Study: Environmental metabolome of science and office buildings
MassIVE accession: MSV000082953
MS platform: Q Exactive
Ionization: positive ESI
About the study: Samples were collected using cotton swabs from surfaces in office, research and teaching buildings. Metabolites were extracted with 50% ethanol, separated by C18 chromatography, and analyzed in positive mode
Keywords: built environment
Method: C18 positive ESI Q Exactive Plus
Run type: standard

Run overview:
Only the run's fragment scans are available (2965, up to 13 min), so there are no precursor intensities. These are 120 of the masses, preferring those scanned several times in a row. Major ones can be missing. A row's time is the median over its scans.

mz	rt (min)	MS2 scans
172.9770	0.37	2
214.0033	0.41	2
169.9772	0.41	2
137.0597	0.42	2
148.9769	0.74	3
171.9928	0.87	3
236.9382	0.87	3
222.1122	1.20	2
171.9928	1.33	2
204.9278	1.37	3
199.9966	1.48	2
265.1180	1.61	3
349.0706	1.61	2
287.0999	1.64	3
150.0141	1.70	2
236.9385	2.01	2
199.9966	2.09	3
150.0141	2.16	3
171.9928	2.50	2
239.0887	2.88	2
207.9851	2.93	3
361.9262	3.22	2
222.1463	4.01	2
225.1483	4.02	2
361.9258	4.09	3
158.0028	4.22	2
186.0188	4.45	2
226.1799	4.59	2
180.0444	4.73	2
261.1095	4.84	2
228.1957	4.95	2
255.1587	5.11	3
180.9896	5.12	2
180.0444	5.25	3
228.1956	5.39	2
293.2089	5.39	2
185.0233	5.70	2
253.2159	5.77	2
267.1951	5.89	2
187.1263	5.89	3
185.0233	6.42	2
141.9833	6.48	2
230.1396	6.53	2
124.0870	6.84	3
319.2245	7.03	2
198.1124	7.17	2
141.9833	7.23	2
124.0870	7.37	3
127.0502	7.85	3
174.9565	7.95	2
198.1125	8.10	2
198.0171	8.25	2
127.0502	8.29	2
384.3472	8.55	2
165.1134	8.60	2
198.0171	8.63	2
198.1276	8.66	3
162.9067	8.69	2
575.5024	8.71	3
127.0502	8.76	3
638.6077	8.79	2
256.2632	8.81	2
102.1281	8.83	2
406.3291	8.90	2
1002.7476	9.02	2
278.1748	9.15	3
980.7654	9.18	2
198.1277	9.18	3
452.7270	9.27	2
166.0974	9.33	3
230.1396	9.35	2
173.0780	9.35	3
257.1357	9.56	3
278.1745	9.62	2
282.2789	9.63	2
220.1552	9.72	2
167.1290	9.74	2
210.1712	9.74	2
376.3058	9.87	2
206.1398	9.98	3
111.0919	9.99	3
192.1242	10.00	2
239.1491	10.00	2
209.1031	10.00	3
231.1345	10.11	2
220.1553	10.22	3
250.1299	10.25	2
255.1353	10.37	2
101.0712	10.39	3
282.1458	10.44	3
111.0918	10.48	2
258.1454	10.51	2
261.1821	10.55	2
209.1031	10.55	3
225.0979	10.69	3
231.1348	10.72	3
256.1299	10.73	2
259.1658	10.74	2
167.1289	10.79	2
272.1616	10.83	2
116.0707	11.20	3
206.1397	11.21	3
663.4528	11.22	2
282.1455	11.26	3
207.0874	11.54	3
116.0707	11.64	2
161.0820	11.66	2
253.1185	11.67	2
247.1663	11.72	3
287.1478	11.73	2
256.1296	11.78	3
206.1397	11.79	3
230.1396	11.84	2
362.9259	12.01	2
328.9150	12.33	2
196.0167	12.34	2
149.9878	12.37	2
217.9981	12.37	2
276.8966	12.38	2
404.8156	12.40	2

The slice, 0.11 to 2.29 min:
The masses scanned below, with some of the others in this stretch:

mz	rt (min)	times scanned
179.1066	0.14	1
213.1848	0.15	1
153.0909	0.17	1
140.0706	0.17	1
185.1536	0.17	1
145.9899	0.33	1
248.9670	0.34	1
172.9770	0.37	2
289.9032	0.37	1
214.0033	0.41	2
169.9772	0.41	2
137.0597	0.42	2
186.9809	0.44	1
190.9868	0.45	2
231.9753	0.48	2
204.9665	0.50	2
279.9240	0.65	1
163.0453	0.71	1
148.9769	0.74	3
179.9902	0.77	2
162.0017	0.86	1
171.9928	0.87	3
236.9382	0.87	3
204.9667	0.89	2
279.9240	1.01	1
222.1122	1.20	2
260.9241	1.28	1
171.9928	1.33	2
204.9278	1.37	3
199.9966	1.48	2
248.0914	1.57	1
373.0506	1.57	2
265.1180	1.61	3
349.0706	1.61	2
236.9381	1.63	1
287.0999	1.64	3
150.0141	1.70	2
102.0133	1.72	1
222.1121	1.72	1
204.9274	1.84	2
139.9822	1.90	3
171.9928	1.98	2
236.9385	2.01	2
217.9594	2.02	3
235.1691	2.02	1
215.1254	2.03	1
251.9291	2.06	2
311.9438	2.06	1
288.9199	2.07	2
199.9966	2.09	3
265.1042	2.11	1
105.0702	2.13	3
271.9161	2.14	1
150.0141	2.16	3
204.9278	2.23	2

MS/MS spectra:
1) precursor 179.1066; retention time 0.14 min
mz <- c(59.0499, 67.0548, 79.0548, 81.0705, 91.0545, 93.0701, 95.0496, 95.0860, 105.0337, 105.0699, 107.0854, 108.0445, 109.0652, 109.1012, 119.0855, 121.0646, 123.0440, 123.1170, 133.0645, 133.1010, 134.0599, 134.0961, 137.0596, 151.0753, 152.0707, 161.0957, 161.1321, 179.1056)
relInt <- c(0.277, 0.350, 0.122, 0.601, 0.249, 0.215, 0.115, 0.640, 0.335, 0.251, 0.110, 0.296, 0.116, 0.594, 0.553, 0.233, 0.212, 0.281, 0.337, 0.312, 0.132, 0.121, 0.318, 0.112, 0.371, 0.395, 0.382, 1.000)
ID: Peaks explained: 109.1012 C8H13+, 95.0860 C7H11+, 81.0705 C6H9+. Composition C11H15O2+; not identified further.

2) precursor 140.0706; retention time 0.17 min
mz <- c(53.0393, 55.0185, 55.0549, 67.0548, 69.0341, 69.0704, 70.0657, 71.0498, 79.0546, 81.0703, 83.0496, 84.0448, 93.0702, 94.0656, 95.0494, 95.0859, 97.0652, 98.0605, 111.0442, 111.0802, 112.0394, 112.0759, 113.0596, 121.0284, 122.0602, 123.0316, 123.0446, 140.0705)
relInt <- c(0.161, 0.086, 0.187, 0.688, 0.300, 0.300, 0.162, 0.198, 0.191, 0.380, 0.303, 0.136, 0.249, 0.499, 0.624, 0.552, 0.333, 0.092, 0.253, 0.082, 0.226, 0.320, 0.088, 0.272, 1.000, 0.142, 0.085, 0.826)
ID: Peaks explained: 122.0602 C7H8NO+, 97.0652 C6H9O+, 95.0494 C6H7O+, 94.0656 C6H8N+, 81.0703 C6H9+, 67.0548 C5H7+. Composition C7H10NO2+; not identified further.

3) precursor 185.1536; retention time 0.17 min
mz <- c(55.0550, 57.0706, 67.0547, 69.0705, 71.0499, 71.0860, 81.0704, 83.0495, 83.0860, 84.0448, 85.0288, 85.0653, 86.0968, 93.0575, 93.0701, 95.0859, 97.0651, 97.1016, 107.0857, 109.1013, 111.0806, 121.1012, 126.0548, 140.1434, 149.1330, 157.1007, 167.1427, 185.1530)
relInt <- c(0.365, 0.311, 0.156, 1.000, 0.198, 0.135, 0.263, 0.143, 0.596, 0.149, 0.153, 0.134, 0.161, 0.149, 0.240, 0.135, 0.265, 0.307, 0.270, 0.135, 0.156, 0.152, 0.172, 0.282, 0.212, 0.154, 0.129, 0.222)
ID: Formula only (level 4): ion C11H21O2+; adduct uncertain.

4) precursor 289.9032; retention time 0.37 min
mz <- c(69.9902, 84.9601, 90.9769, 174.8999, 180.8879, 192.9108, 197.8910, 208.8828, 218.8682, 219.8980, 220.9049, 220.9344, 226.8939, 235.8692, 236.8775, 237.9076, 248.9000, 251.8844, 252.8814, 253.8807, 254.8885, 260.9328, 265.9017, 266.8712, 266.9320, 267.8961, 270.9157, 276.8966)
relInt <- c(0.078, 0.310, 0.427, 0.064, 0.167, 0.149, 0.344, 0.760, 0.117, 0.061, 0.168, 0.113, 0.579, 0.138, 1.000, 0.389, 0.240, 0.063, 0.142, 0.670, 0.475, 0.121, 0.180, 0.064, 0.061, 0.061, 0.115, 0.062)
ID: Reads as inorganic or metal-containing ion.

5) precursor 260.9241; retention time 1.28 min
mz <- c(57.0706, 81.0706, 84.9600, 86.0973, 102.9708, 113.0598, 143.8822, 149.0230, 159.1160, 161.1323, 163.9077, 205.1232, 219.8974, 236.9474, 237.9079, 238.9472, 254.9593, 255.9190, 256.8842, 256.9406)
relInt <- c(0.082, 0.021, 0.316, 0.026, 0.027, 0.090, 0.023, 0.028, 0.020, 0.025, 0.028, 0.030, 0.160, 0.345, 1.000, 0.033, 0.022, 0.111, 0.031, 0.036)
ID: Reads as inorganic or metal-containing ion.

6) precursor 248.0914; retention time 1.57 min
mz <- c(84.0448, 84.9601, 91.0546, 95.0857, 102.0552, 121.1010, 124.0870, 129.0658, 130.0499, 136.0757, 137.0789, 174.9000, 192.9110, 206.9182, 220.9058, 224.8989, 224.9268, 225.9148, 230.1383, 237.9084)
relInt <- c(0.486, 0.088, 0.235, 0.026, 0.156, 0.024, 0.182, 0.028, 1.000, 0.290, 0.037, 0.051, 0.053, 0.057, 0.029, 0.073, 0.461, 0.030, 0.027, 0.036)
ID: Fragment formulas: 136.0757 C8H10NO+, 130.0499 C5H8NO3+, 102.0552 C4H8NO2+, 91.0546 C7H7+, 84.0448 C4H6NO+. Composition C13H14NO4+; not identified further.

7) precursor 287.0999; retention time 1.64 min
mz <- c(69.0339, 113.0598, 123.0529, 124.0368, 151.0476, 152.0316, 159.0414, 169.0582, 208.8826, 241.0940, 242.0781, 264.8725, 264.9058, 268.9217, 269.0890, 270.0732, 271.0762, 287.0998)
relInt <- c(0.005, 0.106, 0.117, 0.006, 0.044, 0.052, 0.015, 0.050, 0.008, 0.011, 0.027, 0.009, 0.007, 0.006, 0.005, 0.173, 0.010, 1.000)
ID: Peaks explained: 270.0732 C13H13NNaO4+, 152.0316 C5H7NNaO3+, 123.0529 C4H8N2NaO+. Formula C13H16N2O4, ion [M+Na]+. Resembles Phenylacetylglutamine (O=C(N)CCC(NC(=O)Cc1ccccc1)C(=O)O) but not peak for peak; possibly an isomer.

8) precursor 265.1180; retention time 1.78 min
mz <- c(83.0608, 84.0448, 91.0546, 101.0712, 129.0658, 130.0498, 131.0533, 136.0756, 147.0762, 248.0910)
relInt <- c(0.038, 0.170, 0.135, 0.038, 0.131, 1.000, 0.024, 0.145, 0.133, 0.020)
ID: Appears at about the same time as scan 7, and the two masses fit one molecule, C13H16N2O4, as [M+Na]+ there and [M+H]+ here. Assigned ions: 136.0756 C8H10NO+, 130.0498 C5H8NO3+, 91.0546 C7H7+, 84.0448 C4H6NO+. [M+H]+, C13H16N2O4, c1ccccc1CC(=O)NC(CCC(N)=O)C(=O)O, Phenylacetylglutamine [level 2]

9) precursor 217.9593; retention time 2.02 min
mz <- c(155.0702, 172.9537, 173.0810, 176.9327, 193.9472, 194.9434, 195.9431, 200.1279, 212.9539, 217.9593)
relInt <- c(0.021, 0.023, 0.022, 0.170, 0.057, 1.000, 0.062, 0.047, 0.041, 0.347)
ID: Reads as inorganic or metal-containing ion.

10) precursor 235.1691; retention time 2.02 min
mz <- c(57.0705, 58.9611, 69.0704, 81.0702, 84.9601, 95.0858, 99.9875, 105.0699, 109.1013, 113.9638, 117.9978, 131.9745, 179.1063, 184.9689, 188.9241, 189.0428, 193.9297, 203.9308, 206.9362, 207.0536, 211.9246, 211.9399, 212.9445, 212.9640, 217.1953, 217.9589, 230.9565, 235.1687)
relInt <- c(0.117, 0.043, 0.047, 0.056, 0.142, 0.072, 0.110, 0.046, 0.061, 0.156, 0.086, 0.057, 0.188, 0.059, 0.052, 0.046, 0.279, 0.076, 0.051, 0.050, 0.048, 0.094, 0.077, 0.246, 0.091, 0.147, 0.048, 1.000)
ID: Mass differences fit C4H8 to 179.1063. Fragment formulas: 179.1063 C11H15O2+, 95.0858 C7H11+, 57.0705 C4H9+. Likely formula C15H22O2 ([M+H]+, ion C15H23O2+).

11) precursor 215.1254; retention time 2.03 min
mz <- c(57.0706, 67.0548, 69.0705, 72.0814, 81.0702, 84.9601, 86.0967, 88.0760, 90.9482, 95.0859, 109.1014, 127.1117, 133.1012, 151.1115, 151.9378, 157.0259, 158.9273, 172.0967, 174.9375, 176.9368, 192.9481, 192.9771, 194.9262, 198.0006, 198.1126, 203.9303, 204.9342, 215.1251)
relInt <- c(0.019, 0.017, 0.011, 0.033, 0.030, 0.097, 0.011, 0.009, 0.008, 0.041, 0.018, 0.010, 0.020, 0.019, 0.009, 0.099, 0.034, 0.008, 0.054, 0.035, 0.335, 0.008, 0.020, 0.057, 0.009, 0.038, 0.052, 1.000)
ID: Tentative composition C9H20NaO4+. Another ion of the same compound would help confirm this.

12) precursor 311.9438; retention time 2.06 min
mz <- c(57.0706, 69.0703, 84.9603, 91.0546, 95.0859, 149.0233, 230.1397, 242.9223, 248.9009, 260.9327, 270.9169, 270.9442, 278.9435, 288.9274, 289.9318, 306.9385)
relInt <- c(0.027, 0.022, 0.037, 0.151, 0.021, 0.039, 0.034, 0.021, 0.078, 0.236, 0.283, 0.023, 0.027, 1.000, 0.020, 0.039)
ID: Reads as inorganic or metal-containing ion.

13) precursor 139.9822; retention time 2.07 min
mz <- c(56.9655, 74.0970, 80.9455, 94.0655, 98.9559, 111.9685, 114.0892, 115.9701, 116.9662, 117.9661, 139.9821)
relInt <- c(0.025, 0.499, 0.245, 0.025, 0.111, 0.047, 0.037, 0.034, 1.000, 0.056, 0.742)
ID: Reads as inorganic or metal-containing ion. A better scan would help confirm this.

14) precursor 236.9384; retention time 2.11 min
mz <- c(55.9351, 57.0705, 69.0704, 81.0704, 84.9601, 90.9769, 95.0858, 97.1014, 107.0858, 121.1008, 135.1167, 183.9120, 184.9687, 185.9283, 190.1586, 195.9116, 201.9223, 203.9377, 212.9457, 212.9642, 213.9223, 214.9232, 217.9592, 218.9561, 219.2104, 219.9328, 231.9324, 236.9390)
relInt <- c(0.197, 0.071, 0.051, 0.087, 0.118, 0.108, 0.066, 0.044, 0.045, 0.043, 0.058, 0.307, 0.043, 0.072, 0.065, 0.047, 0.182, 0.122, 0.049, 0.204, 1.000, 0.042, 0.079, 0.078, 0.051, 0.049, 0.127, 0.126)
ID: Reads as inorganic or metal-containing ion.

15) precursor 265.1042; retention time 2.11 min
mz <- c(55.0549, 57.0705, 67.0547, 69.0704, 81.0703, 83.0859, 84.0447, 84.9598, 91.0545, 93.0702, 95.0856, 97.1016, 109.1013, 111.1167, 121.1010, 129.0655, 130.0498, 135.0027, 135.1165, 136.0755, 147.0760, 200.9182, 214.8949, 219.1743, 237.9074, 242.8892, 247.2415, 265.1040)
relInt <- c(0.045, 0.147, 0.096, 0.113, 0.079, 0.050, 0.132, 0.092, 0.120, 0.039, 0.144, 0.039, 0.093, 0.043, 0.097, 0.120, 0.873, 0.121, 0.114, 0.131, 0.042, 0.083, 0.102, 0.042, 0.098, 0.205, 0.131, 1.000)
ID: Composition C12H18NaO5+; not identified further. Another ion of the same compound would help confirm this.

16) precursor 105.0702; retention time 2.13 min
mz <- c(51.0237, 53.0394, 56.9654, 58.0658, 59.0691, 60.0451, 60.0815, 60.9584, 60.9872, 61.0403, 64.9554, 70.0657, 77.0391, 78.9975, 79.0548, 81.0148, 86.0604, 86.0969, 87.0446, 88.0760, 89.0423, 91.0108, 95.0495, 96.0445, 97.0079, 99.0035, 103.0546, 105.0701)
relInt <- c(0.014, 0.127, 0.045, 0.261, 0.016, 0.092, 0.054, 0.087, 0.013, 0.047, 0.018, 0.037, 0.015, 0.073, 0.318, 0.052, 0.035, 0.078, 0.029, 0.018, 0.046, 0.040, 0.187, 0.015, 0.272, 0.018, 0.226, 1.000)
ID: By mass alone: 103.0546 C8H7+, 79.0548 C6H7+, 53.0394 C4H5+.

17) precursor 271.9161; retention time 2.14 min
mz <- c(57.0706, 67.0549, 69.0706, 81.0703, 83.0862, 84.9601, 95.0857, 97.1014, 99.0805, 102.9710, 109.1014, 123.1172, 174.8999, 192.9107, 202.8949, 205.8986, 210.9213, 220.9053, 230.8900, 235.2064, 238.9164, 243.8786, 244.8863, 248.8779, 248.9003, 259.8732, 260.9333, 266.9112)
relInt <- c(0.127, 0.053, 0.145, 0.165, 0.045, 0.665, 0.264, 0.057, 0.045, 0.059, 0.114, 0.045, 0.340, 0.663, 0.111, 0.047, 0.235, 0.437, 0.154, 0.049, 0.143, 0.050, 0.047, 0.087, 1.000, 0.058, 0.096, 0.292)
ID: Reads as inorganic or metal-containing ion.

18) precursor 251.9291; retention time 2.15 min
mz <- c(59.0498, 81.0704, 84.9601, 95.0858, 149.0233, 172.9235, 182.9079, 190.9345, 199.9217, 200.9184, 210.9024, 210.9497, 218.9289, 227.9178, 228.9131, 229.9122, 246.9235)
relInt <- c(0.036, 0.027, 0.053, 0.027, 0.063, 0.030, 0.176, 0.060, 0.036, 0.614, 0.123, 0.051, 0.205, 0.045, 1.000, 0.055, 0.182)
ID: Reads as inorganic or metal-containing ion.

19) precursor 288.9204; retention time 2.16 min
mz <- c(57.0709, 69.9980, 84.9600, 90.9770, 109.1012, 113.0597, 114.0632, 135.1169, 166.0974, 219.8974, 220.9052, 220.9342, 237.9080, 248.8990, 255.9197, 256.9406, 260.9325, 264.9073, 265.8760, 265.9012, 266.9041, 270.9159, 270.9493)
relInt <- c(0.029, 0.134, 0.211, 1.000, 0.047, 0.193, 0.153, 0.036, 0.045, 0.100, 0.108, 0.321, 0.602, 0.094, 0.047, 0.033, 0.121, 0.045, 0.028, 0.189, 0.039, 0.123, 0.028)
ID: Reads as inorganic or metal-containing ion.

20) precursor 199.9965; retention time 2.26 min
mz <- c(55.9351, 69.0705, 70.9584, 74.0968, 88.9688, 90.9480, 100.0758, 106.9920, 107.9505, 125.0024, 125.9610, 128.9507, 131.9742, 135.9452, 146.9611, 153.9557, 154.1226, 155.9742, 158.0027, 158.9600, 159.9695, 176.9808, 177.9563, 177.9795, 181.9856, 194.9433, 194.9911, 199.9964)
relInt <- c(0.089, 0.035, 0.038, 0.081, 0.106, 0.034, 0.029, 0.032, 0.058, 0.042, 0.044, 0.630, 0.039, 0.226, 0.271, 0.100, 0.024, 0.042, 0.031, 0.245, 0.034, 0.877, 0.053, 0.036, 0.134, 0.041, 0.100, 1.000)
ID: Reads as inorganic or metal-containing ion.

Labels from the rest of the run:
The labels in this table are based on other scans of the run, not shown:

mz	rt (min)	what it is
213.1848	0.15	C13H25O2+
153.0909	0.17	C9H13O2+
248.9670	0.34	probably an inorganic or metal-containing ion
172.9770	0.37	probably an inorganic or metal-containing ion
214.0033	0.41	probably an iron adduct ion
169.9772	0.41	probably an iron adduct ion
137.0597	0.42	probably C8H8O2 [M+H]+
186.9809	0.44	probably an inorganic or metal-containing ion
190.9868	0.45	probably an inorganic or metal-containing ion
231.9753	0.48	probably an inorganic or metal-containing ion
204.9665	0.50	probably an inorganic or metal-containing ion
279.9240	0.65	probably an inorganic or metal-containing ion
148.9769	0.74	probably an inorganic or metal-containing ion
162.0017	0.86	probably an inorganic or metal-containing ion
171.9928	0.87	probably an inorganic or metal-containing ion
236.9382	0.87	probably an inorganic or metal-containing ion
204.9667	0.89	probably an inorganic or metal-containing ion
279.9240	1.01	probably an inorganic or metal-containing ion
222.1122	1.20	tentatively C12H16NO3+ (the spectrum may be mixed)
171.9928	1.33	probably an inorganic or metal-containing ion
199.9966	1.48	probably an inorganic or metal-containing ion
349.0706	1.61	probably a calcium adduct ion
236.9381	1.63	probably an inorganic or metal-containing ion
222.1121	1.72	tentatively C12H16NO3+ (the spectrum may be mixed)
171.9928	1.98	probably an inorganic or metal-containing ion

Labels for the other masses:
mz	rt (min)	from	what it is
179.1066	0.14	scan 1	C11H15O2+
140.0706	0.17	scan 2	C7H10NO2+
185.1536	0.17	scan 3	C11H21O2+
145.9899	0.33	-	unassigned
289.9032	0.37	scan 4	probably an inorganic or metal-containing ion
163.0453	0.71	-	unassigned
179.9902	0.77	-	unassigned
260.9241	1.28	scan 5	probably an inorganic or metal-containing ion
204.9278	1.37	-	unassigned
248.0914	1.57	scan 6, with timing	probably [M+H-NH3]+ of the molecule that gives 265.1180 (putatively Phenylacetylglutamine)
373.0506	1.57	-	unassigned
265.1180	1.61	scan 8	putatively Phenylacetylglutamine, C13H16N2O4 [M+H]+
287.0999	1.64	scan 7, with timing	probably [M+Na]+ of the molecule that gives 265.1180 (putatively Phenylacetylglutamine)
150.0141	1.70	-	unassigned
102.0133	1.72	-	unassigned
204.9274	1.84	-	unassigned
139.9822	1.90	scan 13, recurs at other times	probably an inorganic or metal-containing ion (perhaps background, or a peak's tail)
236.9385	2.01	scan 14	probably an inorganic or metal-containing ion
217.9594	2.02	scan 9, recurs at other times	probably an inorganic or metal-containing ion (perhaps background, or a peak's tail)
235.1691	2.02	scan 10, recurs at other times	probably C15H22O2 [M+H]+ (perhaps background, or a peak's tail)
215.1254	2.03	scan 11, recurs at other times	tentatively C9H20NaO4+ (perhaps background, or a peak's tail)
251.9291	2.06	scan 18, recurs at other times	probably an inorganic or metal-containing ion (perhaps background, or a peak's tail)
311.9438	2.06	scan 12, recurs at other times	probably an inorganic or metal-containing ion (perhaps background, or a peak's tail)
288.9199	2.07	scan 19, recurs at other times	probably an inorganic or metal-containing ion (perhaps background, or a peak's tail)
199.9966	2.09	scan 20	probably an inorganic or metal-containing ion
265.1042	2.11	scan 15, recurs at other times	probably C12H18NaO5+ (perhaps background, or a peak's tail)
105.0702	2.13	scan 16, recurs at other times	unassigned (perhaps background, or a peak's tail)
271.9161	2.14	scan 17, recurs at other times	probably an inorganic or metal-containing ion (perhaps background, or a peak's tail)
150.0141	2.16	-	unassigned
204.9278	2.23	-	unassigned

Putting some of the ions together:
- At 1.61 min, 3 masses probably come from one molecule, putatively Phenylacetylglutamine (C13H16N2O4): 265.1180 [M+H]+, 287.0999 [M+Na]+ and 248.0914 [M+H-NH3]+.